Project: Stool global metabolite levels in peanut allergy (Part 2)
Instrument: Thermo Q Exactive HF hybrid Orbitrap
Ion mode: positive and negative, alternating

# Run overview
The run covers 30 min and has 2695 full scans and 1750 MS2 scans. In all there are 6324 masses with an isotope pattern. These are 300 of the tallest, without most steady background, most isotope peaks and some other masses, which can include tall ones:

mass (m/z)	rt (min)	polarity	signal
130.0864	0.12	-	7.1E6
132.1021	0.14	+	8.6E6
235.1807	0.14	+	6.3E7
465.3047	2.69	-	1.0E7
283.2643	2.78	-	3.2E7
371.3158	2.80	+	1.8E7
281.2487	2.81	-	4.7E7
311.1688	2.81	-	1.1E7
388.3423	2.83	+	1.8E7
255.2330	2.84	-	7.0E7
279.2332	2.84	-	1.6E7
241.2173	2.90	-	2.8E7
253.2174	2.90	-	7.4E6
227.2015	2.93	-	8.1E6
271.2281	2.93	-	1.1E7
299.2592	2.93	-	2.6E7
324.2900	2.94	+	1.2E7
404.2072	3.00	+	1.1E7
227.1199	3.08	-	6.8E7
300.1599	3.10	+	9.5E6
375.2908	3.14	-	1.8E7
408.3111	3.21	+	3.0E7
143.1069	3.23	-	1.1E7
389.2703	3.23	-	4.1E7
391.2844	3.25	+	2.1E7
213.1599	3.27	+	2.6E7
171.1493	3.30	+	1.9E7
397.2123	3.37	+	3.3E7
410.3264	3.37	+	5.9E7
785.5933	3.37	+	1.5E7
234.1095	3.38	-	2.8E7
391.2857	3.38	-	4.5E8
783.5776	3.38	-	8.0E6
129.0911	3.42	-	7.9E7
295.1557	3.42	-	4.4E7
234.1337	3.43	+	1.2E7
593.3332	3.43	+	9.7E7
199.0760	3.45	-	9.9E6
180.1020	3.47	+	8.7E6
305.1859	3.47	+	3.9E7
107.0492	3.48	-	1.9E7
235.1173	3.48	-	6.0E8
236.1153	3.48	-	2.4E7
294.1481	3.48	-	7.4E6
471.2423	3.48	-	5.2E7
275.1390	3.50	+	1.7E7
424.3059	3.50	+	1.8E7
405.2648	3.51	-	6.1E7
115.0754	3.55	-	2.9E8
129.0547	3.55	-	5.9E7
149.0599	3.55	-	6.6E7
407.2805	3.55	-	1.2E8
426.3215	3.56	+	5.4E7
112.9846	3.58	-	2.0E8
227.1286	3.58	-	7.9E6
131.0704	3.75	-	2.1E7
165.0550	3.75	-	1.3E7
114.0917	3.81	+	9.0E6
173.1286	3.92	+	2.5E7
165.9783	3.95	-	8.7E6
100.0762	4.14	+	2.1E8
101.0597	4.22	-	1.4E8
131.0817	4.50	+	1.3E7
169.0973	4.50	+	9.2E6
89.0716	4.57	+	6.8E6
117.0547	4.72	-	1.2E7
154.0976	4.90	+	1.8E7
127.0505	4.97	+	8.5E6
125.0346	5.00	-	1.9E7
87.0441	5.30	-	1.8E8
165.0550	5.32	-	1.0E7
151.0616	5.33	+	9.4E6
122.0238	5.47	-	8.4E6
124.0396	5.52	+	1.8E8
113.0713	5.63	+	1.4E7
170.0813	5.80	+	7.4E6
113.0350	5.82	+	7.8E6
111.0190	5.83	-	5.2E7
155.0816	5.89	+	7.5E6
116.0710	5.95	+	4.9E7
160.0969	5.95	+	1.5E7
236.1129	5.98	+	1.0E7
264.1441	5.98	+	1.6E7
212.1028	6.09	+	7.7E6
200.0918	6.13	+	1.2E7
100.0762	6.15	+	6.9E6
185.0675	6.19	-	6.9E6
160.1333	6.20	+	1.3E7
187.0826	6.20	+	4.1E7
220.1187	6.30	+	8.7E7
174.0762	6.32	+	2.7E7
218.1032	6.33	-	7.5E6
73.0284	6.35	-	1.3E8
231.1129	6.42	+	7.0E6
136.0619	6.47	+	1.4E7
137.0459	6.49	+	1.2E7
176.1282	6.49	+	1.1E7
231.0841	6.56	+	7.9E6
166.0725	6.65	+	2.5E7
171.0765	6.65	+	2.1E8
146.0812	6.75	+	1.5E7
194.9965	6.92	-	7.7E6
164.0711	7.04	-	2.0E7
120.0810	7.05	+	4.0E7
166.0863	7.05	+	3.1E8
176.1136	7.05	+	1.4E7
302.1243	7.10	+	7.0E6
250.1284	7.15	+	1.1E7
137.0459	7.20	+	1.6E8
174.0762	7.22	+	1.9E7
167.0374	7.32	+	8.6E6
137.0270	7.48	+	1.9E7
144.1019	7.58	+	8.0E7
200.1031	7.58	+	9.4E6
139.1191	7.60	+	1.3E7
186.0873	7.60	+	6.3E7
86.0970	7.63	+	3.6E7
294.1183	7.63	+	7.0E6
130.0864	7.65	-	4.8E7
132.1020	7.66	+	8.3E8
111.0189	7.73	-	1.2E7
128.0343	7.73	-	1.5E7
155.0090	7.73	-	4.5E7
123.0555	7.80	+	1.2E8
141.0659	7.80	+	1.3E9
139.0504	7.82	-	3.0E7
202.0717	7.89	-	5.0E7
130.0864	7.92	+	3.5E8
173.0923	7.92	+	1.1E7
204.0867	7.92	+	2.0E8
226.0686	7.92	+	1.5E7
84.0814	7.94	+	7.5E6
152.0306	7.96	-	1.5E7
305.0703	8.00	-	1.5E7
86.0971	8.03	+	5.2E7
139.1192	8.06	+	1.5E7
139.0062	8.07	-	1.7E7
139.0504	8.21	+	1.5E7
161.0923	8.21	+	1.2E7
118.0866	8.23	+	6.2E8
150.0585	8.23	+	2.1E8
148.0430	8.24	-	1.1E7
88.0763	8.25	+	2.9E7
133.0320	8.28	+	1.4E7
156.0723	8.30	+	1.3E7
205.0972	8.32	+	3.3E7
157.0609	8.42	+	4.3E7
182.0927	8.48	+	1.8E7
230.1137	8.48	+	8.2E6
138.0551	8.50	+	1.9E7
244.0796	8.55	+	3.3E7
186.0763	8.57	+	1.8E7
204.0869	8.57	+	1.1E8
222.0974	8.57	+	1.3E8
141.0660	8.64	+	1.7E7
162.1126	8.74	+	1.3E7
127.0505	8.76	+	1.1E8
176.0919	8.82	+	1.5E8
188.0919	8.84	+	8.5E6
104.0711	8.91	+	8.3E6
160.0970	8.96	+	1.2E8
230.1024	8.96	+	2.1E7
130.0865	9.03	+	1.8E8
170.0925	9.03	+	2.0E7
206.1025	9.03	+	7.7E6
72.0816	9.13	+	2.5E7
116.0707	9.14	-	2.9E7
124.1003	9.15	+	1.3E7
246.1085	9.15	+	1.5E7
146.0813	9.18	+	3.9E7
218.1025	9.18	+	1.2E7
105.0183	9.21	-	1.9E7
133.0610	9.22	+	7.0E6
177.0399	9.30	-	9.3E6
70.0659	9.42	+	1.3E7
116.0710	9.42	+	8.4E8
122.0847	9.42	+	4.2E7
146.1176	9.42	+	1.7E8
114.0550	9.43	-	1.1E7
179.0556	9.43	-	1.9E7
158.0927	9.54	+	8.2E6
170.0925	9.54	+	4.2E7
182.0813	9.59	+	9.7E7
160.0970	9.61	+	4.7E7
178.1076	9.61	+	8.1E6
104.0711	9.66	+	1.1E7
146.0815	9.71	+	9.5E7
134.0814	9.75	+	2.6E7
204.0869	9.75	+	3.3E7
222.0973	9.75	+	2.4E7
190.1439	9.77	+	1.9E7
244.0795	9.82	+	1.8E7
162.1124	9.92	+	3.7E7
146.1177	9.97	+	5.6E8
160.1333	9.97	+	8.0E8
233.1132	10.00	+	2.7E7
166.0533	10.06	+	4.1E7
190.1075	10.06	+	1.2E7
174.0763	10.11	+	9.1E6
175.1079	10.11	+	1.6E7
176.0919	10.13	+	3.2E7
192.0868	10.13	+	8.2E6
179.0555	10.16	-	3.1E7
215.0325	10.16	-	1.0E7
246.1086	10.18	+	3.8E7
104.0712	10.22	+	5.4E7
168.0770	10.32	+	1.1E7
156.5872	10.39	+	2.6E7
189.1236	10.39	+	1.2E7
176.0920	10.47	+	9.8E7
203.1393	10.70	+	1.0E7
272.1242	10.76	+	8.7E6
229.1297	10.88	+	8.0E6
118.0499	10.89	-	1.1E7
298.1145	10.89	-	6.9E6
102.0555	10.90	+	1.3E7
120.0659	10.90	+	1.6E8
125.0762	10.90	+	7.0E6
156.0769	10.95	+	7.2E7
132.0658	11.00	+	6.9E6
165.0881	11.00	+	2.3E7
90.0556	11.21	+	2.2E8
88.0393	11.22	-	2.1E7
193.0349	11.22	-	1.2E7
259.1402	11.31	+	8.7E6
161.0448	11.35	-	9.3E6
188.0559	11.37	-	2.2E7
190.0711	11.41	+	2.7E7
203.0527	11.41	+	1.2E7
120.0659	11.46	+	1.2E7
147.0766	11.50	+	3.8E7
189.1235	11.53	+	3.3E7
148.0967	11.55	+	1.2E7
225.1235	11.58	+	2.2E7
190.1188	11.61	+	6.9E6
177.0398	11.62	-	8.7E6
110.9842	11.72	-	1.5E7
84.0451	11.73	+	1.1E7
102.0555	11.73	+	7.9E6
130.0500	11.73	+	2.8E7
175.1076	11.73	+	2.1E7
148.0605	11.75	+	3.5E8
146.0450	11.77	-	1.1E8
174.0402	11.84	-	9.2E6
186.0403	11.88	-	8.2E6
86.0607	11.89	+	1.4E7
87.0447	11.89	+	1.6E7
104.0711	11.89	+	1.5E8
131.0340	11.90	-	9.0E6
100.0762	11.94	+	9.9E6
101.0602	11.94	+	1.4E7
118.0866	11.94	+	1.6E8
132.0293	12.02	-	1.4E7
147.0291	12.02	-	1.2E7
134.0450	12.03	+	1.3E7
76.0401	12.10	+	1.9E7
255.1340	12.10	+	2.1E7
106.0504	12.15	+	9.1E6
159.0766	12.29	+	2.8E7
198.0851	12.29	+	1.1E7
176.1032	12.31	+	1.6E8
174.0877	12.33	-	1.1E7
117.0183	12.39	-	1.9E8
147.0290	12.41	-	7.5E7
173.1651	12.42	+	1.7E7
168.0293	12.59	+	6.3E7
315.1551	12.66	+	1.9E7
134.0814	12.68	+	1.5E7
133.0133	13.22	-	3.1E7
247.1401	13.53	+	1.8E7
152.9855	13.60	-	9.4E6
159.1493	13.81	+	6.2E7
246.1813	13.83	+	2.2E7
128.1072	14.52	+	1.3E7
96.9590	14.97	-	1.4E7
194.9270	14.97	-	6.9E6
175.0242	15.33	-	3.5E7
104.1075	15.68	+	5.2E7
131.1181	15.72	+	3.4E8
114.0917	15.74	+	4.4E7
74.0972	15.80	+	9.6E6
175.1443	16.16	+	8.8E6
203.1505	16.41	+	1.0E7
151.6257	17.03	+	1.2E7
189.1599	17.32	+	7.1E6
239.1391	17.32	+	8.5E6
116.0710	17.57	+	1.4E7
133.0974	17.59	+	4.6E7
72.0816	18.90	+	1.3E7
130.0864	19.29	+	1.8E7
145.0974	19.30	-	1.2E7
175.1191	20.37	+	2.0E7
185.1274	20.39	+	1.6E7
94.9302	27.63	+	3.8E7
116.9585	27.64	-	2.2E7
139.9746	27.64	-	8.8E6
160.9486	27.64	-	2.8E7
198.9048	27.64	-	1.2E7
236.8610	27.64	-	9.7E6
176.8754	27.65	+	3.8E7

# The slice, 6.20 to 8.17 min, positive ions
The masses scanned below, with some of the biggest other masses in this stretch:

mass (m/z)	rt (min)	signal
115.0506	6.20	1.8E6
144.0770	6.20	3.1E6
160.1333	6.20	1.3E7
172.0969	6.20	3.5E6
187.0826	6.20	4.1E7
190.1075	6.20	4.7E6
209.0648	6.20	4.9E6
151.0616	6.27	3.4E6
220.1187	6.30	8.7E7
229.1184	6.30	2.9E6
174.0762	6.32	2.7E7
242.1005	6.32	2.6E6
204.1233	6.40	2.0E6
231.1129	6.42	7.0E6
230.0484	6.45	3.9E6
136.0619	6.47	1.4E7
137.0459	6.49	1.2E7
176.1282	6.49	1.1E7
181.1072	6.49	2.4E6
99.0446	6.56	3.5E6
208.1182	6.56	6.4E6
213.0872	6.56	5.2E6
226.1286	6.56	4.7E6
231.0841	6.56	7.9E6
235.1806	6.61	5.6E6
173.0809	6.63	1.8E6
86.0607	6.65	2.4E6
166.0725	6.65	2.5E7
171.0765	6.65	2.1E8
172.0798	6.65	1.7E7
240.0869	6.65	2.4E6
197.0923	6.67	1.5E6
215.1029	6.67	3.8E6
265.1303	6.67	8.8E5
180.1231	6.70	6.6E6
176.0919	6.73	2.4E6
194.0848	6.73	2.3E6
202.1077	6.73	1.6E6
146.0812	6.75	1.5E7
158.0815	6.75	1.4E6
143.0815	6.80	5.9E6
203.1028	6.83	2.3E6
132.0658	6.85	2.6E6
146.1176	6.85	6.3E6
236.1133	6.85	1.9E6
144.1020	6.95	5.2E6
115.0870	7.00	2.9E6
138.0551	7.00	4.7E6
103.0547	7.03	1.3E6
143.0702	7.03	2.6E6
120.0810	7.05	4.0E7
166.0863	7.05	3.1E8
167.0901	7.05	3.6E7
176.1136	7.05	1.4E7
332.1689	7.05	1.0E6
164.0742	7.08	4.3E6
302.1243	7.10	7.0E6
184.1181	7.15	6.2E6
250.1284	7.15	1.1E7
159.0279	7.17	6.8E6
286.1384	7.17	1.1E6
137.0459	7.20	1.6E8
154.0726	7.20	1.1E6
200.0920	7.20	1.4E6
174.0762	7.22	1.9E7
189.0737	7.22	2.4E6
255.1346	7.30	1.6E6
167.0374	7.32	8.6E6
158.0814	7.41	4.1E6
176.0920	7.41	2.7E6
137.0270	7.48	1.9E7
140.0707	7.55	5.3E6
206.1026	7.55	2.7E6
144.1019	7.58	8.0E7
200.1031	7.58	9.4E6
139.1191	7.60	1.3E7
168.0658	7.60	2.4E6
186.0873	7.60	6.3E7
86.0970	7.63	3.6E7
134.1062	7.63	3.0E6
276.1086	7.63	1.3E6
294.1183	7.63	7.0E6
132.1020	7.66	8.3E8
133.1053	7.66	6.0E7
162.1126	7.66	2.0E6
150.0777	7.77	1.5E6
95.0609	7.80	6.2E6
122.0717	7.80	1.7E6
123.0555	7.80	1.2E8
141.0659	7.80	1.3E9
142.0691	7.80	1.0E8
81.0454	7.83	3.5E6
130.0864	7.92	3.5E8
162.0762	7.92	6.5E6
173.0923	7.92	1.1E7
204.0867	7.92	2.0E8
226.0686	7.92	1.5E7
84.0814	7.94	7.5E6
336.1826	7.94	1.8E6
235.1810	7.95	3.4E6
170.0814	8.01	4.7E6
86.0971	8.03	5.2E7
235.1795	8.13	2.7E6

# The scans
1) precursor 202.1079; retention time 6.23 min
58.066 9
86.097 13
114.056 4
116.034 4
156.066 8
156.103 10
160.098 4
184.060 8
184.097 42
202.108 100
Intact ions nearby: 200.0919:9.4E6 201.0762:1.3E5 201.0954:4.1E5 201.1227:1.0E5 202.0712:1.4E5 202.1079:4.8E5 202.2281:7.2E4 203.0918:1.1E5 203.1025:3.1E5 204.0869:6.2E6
Composition C9H16NO4+; not identified further.
Peaks:
- 58.066 = C3H8N+
- 86.097 = C5H12N+
- 114.056 = C5H8NO2+ (loss of C4H8O2)
- 116.034 = C4H6NO3+ (loss of C5H10O)
- 156.066 = C7H10NO3+ (loss of C2H6O)
- 156.103 = C8H14NO2+ (loss of CH2O2)
- 160.098 = C7H14NO3+ (loss of C2H2O)
- 184.097 = C9H14NO3+ (loss of H2O)
- 202.108 = C9H16NO4+ precursor

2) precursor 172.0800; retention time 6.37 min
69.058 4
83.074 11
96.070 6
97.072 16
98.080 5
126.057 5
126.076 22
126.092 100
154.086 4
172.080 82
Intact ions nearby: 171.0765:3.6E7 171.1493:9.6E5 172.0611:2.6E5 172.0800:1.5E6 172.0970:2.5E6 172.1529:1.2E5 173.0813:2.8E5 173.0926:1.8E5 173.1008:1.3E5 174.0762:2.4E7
Composition C7H11N2O3+; not identified further. The selected precursor is its M+1 isotope peak. The spectrum may be mixed.

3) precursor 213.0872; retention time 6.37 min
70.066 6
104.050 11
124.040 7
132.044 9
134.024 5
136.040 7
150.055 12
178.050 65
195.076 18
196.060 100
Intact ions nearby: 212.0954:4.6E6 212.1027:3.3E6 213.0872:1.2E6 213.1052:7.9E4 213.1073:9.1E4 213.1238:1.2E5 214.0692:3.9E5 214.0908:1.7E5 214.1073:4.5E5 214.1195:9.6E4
Composition C9H13N2O4+; not identified further.
Peaks:
- 70.066 = C4H8N+
- 104.050 = C7H6N+
- 124.040 = C6H6NO2+ (loss of C3H7NO2)
- 132.044 = C8H6NO+
- 134.024 = C7H4NO2+
- 136.040 = C7H6NO2+ (loss of C2H7NO2)
- 150.055 = C8H8NO2+ (loss of CH5NO2)
- 178.050 = C9H8NO3+ (loss of H2O + NH3)
- 195.076 = C9H11N2O3+ (loss of H2O)
- 196.060 = C9H10NO4+ (loss of NH3)

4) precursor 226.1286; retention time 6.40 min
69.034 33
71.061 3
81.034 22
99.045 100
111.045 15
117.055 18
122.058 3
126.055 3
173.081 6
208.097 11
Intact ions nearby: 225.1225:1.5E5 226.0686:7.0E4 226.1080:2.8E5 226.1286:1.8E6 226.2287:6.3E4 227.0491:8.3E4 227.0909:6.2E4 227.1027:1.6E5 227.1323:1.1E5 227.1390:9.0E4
C8H20NO6+; most likely C8H16O6 as [M+NH4]+. No structure assigned.
Peaks:
- 69.034 = C4H5O+
- 81.034 = C5H5O+
- 99.045 = C5H7O2+
- 111.045 = C6H7O2+
- 117.055 = C5H9O3+
- 173.081 = C8H13O4+ (loss of 2 H2O + NH3)

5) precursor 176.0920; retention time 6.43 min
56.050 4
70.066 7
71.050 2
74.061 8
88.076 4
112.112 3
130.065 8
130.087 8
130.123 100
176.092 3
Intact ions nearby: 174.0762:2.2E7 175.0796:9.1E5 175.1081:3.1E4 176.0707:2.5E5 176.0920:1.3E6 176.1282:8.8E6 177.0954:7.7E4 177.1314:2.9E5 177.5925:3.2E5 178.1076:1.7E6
Composition C7H14NO4+; not identified further. Some main peaks are unassigned, so the spectrum may be mixed. The spectrum may be mixed.

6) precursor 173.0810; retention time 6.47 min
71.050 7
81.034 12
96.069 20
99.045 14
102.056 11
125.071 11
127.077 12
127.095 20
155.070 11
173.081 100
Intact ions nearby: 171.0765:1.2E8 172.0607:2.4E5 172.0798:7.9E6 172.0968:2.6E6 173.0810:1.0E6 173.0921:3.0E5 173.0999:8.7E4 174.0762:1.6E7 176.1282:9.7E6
Mass differences fit H2O to 155.070, CH2O2 to 127.077. Small ions: 125.071 C6H9N2O+, 102.056 C4H8NO2+, 99.045 C5H7O2+, 71.050 C4H7O+.

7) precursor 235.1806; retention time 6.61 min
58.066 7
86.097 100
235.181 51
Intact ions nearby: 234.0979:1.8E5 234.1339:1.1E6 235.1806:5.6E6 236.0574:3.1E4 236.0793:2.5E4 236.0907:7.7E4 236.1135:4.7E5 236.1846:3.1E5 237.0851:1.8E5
C14H23N2O+; most likely C14H22N2O as [M+H]+. No structure assigned.
Peaks:
- 58.066 = C3H8N+
- 86.097 = C5H12N+
- 235.181 = C14H23N2O+ precursor

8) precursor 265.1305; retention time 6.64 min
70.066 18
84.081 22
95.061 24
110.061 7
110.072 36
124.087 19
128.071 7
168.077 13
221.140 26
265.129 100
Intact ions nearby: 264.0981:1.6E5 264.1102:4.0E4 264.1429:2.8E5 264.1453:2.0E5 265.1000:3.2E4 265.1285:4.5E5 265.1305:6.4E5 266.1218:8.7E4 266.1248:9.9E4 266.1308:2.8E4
Tentative composition C12H17N4O3+.
Peaks:
- 70.066 = C4H8N+
- 84.081 = C5H10N+
- 95.061 = C5H7N2+
- 110.061 = C6H8NO+
- 110.072 = C5H8N3+
- 124.087 = C6H10N3+
- 128.071 = C6H10NO2+
- 168.077 = C7H10N3O2+ (loss of C5H7NO)
- 265.129 = C12H17N4O3+ precursor

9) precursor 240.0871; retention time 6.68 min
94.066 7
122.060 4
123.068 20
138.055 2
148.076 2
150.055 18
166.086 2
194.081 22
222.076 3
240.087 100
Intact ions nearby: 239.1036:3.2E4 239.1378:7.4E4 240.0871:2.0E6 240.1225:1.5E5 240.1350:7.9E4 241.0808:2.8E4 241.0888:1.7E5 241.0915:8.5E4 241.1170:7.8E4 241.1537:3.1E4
C11H14NO5+; most likely C11H13NO5 as [M+H]+. No structure assigned.
Peaks:
- 94.066 = C6H8N+
- 122.060 = C7H8NO+
- 123.068 = C7H9NO+•
- 138.055 = C7H8NO2+
- 148.076 = C9H10NO+ (loss of C2H4O4)
- 150.055 = C8H8NO2+ (loss of C3H6O3)
- 166.086 = C9H12NO2+ (loss of C2H2O3)
- 194.081 = C10H12NO3+ (loss of CH2O2)
- 222.076 = C11H12NO4+ (loss of H2O)
- 240.087 = C11H14NO5+ precursor

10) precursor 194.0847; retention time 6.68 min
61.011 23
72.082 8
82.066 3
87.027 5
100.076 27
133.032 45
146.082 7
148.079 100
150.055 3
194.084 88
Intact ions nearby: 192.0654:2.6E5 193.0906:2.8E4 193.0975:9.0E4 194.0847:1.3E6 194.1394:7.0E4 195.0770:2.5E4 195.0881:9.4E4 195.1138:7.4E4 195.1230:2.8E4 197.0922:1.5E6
[M+H]+ of C7H15NO3S, probably 2-(2-hydroxyethylamino)-4-methylsulfanylbutanoic acid, CSCCC(NCCO)C(=O)O. Class: Carboxylic acids and derivatives.
Candidates for C7H15NO3S [M+H]+, with the chance of each:
- 2-(2-hydroxyethylamino)-4-methylsulfanylbutanoic acid, CSCCC(NCCO)C(=O)O 72%
- not listed 28%
Peaks:
- 61.011 = C2H5S+
- 72.082 = C4H10N+
- 87.027 = C4H7S+
- 100.076 = C5H10NO+ (loss of C2H6O2S)
- 133.032 = C5H9O2S+ (piece *C(CCSC)C(=O)O)
- 146.082 = C6H12NO3+ (loss of CH4S)
- 148.079 = C6H14NOS+ (loss of CH2O2)
- 194.084 = C7H16NO3S+ precursor

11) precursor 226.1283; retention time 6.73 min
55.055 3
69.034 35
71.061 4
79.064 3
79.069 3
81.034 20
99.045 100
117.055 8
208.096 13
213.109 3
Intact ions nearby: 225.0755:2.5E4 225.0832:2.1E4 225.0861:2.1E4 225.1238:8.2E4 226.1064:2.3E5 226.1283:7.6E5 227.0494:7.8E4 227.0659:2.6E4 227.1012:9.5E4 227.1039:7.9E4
C8H20NO6+; most likely C8H16O6 as [M+NH4]+. No structure assigned.
Peaks:
- 69.034 = C4H5O+
- 81.034 = C5H5O+
- 99.045 = C5H7O2+
- 117.055 = C5H9O3+

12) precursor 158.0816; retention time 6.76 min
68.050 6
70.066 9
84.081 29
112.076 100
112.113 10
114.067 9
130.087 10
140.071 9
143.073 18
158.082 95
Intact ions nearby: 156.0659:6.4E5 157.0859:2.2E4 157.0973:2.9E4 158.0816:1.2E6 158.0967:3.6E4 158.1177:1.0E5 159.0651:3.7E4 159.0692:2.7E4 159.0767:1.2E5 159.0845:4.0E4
Composition C7H12NO3+; not identified further.
Peaks:
- 68.050 = C4H6N+ (loss of C3H6O3)
- 70.066 = C4H8N+ (loss of C3H4O3)
- 84.081 = C5H10N+ (loss of C2H2O3)
- 112.076 = C6H10NO+ (loss of CH2O2)
- 130.087 = C6H12NO2+ (loss of CO)
- 140.071 = C7H10NO2+ (loss of H2O)
- 158.082 = C7H12NO3+ precursor

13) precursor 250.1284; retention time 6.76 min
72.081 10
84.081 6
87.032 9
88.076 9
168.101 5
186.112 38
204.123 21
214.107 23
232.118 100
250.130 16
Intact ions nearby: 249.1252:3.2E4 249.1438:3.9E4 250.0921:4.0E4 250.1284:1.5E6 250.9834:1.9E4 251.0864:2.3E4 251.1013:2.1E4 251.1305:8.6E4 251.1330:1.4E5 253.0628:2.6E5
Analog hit: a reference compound | CC(C)CC(NC(C=O)C(O)C(O)C(O)CO)C(=O)O | [M+H]+ | delta -44.0262 | -C2H4O. Likely C10H19NO6, observed as [M+H]+. The link is tentative.
Peaks:
- 84.081 = C5H10N+
- 88.076 = C4H10NO+
- 168.101 = C9H14NO2+
- 186.112 = C9H16NO3+ (loss of CH2O2 + H2O)
- 204.123 = C9H18NO4+ (loss of CH2O2)
- 214.107 = C10H16NO4+ (loss of 2 H2O)
- 232.118 = C10H18NO5+ (loss of H2O)
- 250.130 = C10H20NO6+ precursor

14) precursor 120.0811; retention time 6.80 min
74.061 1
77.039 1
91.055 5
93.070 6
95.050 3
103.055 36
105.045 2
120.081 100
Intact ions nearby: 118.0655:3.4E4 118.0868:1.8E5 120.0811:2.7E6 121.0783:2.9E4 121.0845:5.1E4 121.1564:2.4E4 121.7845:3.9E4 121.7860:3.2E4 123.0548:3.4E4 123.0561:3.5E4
Composition C8H10N+; not identified further.
Peaks:
- 91.055 = C7H7+ (loss of CH3N)
- 93.070 = C7H9+ (loss of HCN)
- 103.055 = C8H7+ (loss of NH3)
- 120.081 = C8H10N+ precursor

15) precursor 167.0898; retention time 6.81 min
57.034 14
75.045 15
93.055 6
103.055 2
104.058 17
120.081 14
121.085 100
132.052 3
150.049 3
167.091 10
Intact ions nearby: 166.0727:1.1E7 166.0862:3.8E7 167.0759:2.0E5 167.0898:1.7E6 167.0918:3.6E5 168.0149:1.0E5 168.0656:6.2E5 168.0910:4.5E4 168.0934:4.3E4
Composition C9H12NO2+; not identified further. The selected precursor is its M+1 isotope peak.

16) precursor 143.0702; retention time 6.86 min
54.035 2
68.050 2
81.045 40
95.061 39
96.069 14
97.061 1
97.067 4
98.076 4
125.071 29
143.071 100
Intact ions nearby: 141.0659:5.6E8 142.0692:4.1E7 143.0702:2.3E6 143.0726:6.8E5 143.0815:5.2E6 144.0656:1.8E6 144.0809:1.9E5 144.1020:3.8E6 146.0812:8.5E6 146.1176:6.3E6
Small ions: 95.061 C5H7N2+, 81.045 C4H5N2+. The spectrum may be mixed.

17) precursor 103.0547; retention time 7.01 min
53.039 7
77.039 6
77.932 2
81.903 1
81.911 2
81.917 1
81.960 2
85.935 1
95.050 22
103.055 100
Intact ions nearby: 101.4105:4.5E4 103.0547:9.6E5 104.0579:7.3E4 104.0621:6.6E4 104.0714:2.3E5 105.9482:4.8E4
This mass peaks at the same time as that of scan 14, which has this ion among its fragments, so it may be a piece broken off in the ion source. Going by this scan only: Composition C8H7+; not identified further. This scan alone may not settle the call.

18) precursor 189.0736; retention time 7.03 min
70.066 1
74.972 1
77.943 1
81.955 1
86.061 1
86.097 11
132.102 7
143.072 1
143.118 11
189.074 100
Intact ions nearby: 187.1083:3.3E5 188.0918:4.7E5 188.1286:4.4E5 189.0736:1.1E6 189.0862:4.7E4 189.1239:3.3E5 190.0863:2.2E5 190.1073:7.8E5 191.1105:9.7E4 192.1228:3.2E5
Small ions: 86.061 C4H8NO+.

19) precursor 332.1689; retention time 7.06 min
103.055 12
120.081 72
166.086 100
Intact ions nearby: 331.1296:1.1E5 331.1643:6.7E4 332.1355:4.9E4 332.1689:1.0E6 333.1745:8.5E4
Ranked ion formulas (unconfirmed): C19H26NO2S+ 0.12. Small ions: 120.081 C8H10N+, 103.055 C8H7+.

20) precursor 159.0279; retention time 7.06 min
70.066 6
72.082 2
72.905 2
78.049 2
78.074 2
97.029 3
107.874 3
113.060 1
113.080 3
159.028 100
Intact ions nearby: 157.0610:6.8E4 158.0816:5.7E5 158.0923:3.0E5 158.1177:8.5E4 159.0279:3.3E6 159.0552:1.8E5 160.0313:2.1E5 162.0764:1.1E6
Small ions: 97.029 C5H5O2+.

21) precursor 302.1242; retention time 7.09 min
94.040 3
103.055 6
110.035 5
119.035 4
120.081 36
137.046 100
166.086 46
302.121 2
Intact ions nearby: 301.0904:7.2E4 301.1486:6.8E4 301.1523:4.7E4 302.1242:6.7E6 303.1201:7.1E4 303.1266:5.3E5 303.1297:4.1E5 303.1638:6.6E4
Small ions: 137.046 C5H5N4O+, 120.081 C8H10N+, 110.035 C4H4N3O+, 103.055 C8H7+.

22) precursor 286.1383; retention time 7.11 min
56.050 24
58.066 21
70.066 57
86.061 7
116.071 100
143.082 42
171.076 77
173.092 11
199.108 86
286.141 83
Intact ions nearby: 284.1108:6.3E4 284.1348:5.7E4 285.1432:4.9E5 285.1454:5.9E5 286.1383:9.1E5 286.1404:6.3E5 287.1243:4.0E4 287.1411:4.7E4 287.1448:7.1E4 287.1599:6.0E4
Small ions: 173.092 C7H13N2O3+, 171.076 C7H11N2O3+, 143.082 C6H11N2O2+, 116.071 C5H10NO2+.

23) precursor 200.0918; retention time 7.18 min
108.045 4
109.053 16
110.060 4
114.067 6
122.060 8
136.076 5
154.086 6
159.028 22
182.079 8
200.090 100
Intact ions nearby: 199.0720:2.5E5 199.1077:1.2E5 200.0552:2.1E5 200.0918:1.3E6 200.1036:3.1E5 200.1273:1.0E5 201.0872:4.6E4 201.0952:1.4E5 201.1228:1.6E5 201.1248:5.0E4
Mass differences fit CH2O2 to 154.086, CH2O2 + H2O to 136.076. Small ions: 154.086 C8H12NO2+, 136.076 C8H10NO+, 122.060 C7H8NO+, 110.060 C6H8NO+, 108.045 C6H6NO+.

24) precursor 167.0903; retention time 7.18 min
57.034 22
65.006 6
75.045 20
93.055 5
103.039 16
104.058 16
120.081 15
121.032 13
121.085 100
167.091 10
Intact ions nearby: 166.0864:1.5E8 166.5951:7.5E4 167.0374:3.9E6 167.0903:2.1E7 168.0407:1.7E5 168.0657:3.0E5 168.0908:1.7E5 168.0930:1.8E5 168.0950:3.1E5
Mass differences fit CH2O2 to 121.085. Small ions: 93.055 C3H9O3+.

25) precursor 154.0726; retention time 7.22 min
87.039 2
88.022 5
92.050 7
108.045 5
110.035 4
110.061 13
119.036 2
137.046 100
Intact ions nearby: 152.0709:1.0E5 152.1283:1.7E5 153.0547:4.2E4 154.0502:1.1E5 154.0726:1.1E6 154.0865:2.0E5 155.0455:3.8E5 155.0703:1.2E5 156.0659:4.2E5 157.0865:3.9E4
Tentative composition C5H8N5O+. This spectrum alone may not be enough to confirm it.
Peaks:
- 137.046 = C5H5N4O+ (loss of NH3)

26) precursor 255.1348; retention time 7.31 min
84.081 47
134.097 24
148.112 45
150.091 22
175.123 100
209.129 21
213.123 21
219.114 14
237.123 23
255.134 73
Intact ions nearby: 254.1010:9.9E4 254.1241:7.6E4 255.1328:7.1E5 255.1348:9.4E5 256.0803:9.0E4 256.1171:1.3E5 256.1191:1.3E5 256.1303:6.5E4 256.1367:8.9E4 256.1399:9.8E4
[M+H]+ of C12H18N2O4; best candidate, uncertain: pyrraline, NC(CCCCn1c(C=O)ccc1CO)C(=O)O.
Candidates for C12H18N2O4 [M+H]+, with the chance of each:
- pyrraline, NC(CCCCn1c(C=O)ccc1CO)C(=O)O 67%
- NC(CCCCc1cc(CO)[nH]c1C=O)C(=O)O 4%
- not listed 29%
Peaks:
- 84.081 = C5H10N+
- 134.097 = C9H12N+
- 148.112 = C10H14N+
- 150.091 = C9H12NO+
- 175.123 = C11H15N2+ (loss of CH4O4)
- 209.129 = C11H17N2O2+ (loss of CH2O2)
- 213.123 = C10H17N2O3+ (loss of C2H2O)
- 219.114 = C12H15N2O2+ (loss of 2 H2O)
- 237.123 = C12H17N2O3+ (loss of H2O)
- 255.134 = C12H19N2O4+ precursor

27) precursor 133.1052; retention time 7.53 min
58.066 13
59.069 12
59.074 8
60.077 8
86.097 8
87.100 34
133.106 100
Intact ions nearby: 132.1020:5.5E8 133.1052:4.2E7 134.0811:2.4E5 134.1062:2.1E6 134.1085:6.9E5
Mass differences fit CH2O2 to 87.100.

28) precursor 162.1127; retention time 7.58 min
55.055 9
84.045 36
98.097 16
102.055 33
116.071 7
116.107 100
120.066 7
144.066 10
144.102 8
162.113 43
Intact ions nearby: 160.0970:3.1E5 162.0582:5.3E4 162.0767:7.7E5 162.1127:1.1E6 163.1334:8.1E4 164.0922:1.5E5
Composition C7H16NO3+; not identified further.
Peaks:
- 55.055 = C4H7+
- 84.045 = C4H6NO+
- 98.097 = C6H12N+ (loss of CH2O2 + H2O)
- 102.055 = C4H8NO2+ (loss of C3H8O)
- 116.071 = C5H10NO2+ (loss of C2H6O)
- 116.107 = C6H14NO+ (loss of CH2O2)
- 120.066 = C4H10NO3+ (loss of C3H6)
- 144.102 = C7H14NO2+ (loss of H2O)
- 162.113 = C7H16NO3+ precursor

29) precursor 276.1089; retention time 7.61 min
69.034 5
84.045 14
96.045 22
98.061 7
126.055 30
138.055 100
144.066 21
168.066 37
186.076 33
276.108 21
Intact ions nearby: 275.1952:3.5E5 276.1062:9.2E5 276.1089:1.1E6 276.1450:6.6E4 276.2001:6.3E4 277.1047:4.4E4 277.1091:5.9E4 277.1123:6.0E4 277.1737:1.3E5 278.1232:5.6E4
[M+H-H2O]+ of C11H19NO8; probably N-Acetylmuramic Acid, CC(=O)NC1C(O)OC(CO)C(O)C1OC(C)C(=O)O or a near isomer.
Candidates, with the chance of each:
- N-Acetylmuramic Acid, CC(=O)NC1C(O)OC(CO)C(O)C1OC(C)C(=O)O as [M+H-H2O]+ 41%
- CC(O)=NC1C2OCC(O2)C(O)C1OC(C)C(=O)O as [M+H]+ 13%
- not listed 46%
Peaks:
- 69.034 = C4H5O+
- 84.045 = C4H6NO+
- 96.045 = C5H6NO+
- 98.061 = C5H8NO+
- 126.055 = C6H8NO2+
- 138.055 = C7H8NO2+
- 144.066 = C6H10NO3+
- 168.066 = C8H10NO3+
- 186.076 = C8H12NO4+ (loss of C3H6O3)
- 276.108 = C11H18NO7+ precursor

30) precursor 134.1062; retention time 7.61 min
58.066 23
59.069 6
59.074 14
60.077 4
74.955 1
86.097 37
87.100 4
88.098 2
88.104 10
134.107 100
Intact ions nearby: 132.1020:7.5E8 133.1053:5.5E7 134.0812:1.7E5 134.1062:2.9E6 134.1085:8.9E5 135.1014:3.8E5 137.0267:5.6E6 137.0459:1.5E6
Mass differences fit C2H5NO2 to 59.074. Small ions: 86.097 C5H12N+.

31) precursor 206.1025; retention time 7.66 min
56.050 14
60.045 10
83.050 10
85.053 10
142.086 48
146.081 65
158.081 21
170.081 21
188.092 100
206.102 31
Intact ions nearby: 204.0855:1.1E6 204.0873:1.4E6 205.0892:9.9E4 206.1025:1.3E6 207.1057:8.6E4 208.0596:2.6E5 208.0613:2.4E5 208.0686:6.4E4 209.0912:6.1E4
Composition C8H16NO5+; not identified further.
Peaks:
- 56.050 = C3H6N+
- 60.045 = C2H6NO+
- 83.050 = C5H7O+
- 142.086 = C7H12NO2+ (loss of CH2O2 + H2O)
- 146.081 = C6H12NO3+ (loss of C2H4O2)
- 158.081 = C7H12NO3+ (loss of CH4O2)
- 170.081 = C8H12NO3+ (loss of 2 H2O)
- 188.092 = C8H14NO4+ (loss of H2O)
- 206.102 = C8H16NO5+ precursor

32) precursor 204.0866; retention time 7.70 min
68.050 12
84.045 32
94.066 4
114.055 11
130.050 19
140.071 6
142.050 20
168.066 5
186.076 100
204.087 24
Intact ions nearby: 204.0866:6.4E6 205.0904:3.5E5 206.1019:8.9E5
Composition C8H14NO5+; not identified further. Class: Carboxylic acids and derivatives.
Peaks:
- 68.050 = C4H6N+
- 84.045 = C4H6NO+
- 94.066 = C6H8N+
- 114.055 = C5H8NO2+ (loss of C3H6O3)
- 130.050 = C5H8NO3+ (loss of C3H6O2)
- 140.071 = C7H10NO2+ (loss of CH2O2 + H2O)
- 142.050 = C6H8NO3+ (loss of C2H6O2)
- 168.066 = C8H10NO3+ (loss of 2 H2O)
- 186.076 = C8H12NO4+ (loss of H2O)
- 204.087 = C8H14NO5+ precursor

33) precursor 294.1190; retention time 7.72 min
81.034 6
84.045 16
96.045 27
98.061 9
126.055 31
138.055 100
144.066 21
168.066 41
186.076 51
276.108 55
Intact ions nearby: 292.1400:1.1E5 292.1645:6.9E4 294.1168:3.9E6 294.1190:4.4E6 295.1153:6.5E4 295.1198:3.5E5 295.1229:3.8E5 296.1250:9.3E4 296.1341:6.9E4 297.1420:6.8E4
Appears at about the same time as scan 29, and together they fit one molecule, C11H19NO8, as [M+H-H2O]+ there and [M+H]+ here. [M+H]+, C11H19NO8, CC(=O)NC1C(O)OC(CO)C(O)C1OC(C)C(=O)O, N-Acetylmuramic Acid [level 2].
Peaks:
- 81.034 = C5H5O+
- 84.045 = C4H6NO+
- 96.045 = C5H6NO+
- 98.061 = C5H8NO+
- 126.055 = C6H8NO2+
- 138.055 = C7H8NO2+
- 144.066 = C6H10NO3+
- 168.066 = C8H10NO3+
- 186.076 = C8H12NO4+
- 276.108 = C11H18NO7+ (loss of H2O)

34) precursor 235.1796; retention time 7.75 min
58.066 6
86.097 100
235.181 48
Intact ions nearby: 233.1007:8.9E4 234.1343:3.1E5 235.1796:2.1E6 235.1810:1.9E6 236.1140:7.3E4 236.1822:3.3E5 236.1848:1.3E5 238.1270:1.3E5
C14H23N2O+; most likely C14H22N2O as [M+H]+. No structure assigned.
Peaks:
- 58.066 = C3H8N+
- 86.097 = C5H12N+
- 235.181 = C14H23N2O+ precursor

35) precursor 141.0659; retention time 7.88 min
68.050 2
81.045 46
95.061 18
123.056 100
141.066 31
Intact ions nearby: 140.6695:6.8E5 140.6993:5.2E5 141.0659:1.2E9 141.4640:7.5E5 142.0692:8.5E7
[M+H]+ of C6H8N2O2; best candidate, uncertain: imidazole propionate, O=C(O)CCc1c[nH]cn1.
Candidates for C6H8N2O2 [M+H]+, with the chance of each:
- imidazole propionate, O=C(O)CCc1c[nH]cn1 53%
- 2-(1,2-dihydropyrazin-2-yl)acetic acid, O=C(O)CC1C=NC=CN1 5%
- not listed 42%
Peaks:
- 81.045 = C4H5N2+ (loss of C2H4O2)
- 95.061 = C5H7N2+ (loss of CH2O2)
- 123.056 = C6H7N2O+ (loss of H2O)
- 141.066 = C6H9N2O2+ precursor

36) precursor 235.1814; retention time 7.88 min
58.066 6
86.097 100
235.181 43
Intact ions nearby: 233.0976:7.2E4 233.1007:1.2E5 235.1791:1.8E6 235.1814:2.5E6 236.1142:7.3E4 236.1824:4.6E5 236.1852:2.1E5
C14H23N2O+; most likely C14H22N2O as [M+H]+. No structure assigned.
Peaks:
- 58.066 = C3H8N+
- 86.097 = C5H12N+
- 235.181 = C14H23N2O+ precursor

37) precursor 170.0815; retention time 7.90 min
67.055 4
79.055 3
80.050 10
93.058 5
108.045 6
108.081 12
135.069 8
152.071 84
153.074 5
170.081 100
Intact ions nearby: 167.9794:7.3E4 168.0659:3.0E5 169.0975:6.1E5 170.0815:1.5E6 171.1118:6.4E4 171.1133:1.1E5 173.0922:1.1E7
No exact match. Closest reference: 5-acetyl-2,6-dimethyl-2,3-dihydro-1H-pyridin-4-one, CC(=O)C1=C(C)NC(C)CC1=O ([M+H]+ 168.1019), shifted by +1.9793 (+O -CH2). So [M+H]+ of C8H11NO3. The link is tentative.
Peaks:
- 79.055 = C6H7+ (loss of C2H5NO3)
- 80.050 = C5H6N+ (loss of C3H6O3)
- 108.045 = C6H6NO+ (loss of C2H6O2)
- 108.081 = C7H10N+ (loss of CH2O3)
- 152.071 = C8H10NO2+ (loss of H2O)
- 170.081 = C8H12NO3+ precursor

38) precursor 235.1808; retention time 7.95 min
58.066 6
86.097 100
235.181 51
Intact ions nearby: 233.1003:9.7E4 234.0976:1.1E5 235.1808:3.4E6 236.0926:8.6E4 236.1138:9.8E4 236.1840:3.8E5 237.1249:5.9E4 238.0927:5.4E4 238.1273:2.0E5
C14H23N2O+; most likely C14H22N2O as [M+H]+. No structure assigned.
Peaks:
- 58.066 = C3H8N+
- 86.097 = C5H12N+
- 235.181 = C14H23N2O+ precursor

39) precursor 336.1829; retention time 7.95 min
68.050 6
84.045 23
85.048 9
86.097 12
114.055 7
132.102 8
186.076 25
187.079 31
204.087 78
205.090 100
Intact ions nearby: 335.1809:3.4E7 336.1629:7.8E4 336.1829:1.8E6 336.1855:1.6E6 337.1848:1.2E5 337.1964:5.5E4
Small ions: 132.102 C6H14NO2+, 114.055 C5H8NO2+, 86.097 C5H12N+, 84.045 C4H6NO+.

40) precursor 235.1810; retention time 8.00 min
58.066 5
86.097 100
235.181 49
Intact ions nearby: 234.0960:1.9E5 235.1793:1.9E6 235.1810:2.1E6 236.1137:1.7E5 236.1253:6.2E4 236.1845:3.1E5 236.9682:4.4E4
C14H23N2O+; most likely C14H22N2O as [M+H]+. No structure assigned.
Peaks:
- 58.066 = C3H8N+
- 86.097 = C5H12N+
- 235.181 = C14H23N2O+ precursor

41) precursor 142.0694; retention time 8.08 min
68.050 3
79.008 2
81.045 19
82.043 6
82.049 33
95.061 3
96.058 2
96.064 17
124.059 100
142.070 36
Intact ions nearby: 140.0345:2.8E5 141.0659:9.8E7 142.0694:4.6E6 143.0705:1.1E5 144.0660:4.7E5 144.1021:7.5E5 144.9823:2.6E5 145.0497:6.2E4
Composition C6H9N2O2+; not identified further. The selected precursor is its M+1 isotope peak.

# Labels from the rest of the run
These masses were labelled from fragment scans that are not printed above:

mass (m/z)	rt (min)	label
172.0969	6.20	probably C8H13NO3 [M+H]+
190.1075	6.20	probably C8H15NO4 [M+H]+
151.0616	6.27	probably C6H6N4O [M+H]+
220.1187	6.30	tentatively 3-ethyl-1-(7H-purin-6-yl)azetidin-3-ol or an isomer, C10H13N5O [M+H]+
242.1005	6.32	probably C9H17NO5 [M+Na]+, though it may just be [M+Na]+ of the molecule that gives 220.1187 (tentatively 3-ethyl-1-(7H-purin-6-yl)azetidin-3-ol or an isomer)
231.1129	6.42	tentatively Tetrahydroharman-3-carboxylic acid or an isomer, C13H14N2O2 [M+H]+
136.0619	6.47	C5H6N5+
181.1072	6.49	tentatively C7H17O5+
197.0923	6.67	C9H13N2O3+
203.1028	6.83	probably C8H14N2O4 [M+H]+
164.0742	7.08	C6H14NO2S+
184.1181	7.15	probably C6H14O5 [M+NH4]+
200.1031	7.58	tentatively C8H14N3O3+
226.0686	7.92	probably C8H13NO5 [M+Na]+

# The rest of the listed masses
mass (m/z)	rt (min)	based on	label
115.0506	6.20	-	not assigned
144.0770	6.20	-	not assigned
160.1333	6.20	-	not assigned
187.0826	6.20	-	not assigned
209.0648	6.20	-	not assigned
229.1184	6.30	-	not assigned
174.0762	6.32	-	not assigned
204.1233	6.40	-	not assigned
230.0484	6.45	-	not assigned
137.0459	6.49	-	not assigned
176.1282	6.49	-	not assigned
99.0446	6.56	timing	probably an in-source fragment of the molecule that gives 226.1286 (C8H16O6)
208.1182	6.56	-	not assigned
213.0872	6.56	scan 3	C9H13N2O4+
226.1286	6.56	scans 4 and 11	probably C8H16O6 [M+NH4]+
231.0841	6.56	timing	probably [M+Na]+ of the molecule that gives 226.1286 (C8H16O6)
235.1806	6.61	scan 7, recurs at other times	probably C14H22N2O [M+H]+ (perhaps background, or a peak's tail)
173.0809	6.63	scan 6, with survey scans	probably an isotope peak of 171.0765
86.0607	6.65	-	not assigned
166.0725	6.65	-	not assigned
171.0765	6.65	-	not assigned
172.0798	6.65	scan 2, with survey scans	probably an isotope peak of 171.0765
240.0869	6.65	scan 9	probably C11H13NO5 [M+H]+
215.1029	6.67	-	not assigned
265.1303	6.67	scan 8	tentatively C12H17N4O3+
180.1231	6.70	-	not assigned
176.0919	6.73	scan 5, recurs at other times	probably C7H14NO4+ (the spectrum may be mixed) (perhaps background, or a peak's tail)
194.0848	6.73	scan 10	likely 2-(2-hydroxyethylamino)-4-methylsulfanylbutanoic acid, C7H15NO3S [M+H]+
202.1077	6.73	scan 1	C9H16NO4+
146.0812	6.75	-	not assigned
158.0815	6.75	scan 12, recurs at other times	C7H12NO3+ (perhaps background, or a peak's tail)
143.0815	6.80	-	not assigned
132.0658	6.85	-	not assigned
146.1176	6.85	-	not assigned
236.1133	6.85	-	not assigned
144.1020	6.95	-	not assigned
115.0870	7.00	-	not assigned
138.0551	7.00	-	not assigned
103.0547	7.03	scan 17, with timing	C8H7+, probably an in-source fragment of the molecule that gives 120.0810 (C8H10N+)
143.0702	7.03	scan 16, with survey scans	probably an isotope peak of 141.0659
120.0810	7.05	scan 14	C8H10N+
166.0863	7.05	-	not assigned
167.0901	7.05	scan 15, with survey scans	probably an isotope peak of 166.0863
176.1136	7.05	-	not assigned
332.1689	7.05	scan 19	not assigned
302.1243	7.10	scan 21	not assigned
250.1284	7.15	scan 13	probably C10H19NO6 [M+H]+
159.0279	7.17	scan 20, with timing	probably [M+Na]+ of the molecule that gives 154.0726 (tentatively C5H4N4O)
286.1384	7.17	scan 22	not assigned
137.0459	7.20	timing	probably [M+H]+ of the molecule that gives 154.0726 (tentatively C5H4N4O)
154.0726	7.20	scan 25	tentatively C5H8N5O+, which with 137.0459 and 159.0279 fits [M+NH4]+ of C5H4N4O
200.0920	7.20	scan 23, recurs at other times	not assigned (perhaps background, or a peak's tail)
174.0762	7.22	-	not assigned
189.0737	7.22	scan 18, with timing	probably [M+Na]+ of the molecule that gives 184.1181 (C6H14O5)
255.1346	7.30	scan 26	tentatively pyrraline, C12H18N2O4 [M+H]+
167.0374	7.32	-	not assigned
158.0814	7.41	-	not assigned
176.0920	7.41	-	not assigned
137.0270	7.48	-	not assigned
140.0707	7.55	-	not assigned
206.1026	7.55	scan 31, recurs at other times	C8H16NO5+ (perhaps background, or a peak's tail)
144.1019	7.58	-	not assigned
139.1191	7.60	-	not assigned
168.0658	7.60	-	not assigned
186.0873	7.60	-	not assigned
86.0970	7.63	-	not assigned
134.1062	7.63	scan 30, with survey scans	probably an isotope peak of 132.1020
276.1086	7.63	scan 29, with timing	probably [M+H-H2O]+ of the molecule that gives 294.1183 (putatively N-Acetylmuramic Acid)
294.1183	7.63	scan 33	putatively N-Acetylmuramic Acid, C11H19NO8 [M+H]+
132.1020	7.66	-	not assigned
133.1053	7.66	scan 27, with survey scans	probably an isotope peak of 132.1020
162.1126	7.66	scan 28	C7H16NO3+
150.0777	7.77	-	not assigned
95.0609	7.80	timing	probably an in-source fragment of the molecule that gives 141.0659 (tentatively imidazole propionate)
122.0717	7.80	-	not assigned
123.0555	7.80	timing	probably [M+H-H2O]+ of the molecule that gives 141.0659 (tentatively imidazole propionate)
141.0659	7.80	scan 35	tentatively imidazole propionate, C6H8N2O2 [M+H]+
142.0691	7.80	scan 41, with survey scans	probably an isotope peak of 141.0659
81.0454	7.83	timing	probably an in-source fragment of the molecule that gives 141.0659 (tentatively imidazole propionate)
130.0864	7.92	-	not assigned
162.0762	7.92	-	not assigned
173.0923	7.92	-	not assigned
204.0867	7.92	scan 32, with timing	probably [M+H]+ of the molecule that gives 226.0686 (C8H13NO5)
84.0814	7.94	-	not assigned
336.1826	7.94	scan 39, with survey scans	probably an isotope peak of 335.1809
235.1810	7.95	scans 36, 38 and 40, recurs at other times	probably C14H22N2O [M+H]+ (perhaps background, or a peak's tail)
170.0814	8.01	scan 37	probably C8H11NO3 [M+H]+
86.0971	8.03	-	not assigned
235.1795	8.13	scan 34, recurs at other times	probably C14H22N2O [M+H]+ (perhaps background, or a peak's tail)

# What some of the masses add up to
- At 6.56 min, 3 masses probably come from one molecule, C8H16O6: 226.1286 [M+NH4]+, 231.0841 [M+Na]+ and 99.0446 fragment.
- At 7.15 min, 2 masses probably come from one molecule, C6H14O5: 184.1181 [M+NH4]+ and 189.0737 [M+Na]+.
- At 7.20 min, 3 masses probably come from one molecule, C5H4N4O: 154.0726 [M+NH4]+, 137.0459 [M+H]+ and 159.0279 [M+Na]+.
- At 7.63 min, 2 masses probably come from one molecule, putatively N-Acetylmuramic Acid (C11H19NO8): 294.1183 [M+H]+ and 276.1086 [M+H-H2O]+.
- At 7.80 min, 4 masses probably come from one molecule, tentatively imidazole propionate (C6H8N2O2): 141.0659 [M+H]+, 123.0555 [M+H-H2O]+, 81.0454 fragment and 95.0609 fragment.
- At 7.92 min, 2 masses probably come from one molecule, C8H13NO5: 226.0686 [M+Na]+ and 204.0867 [M+H]+.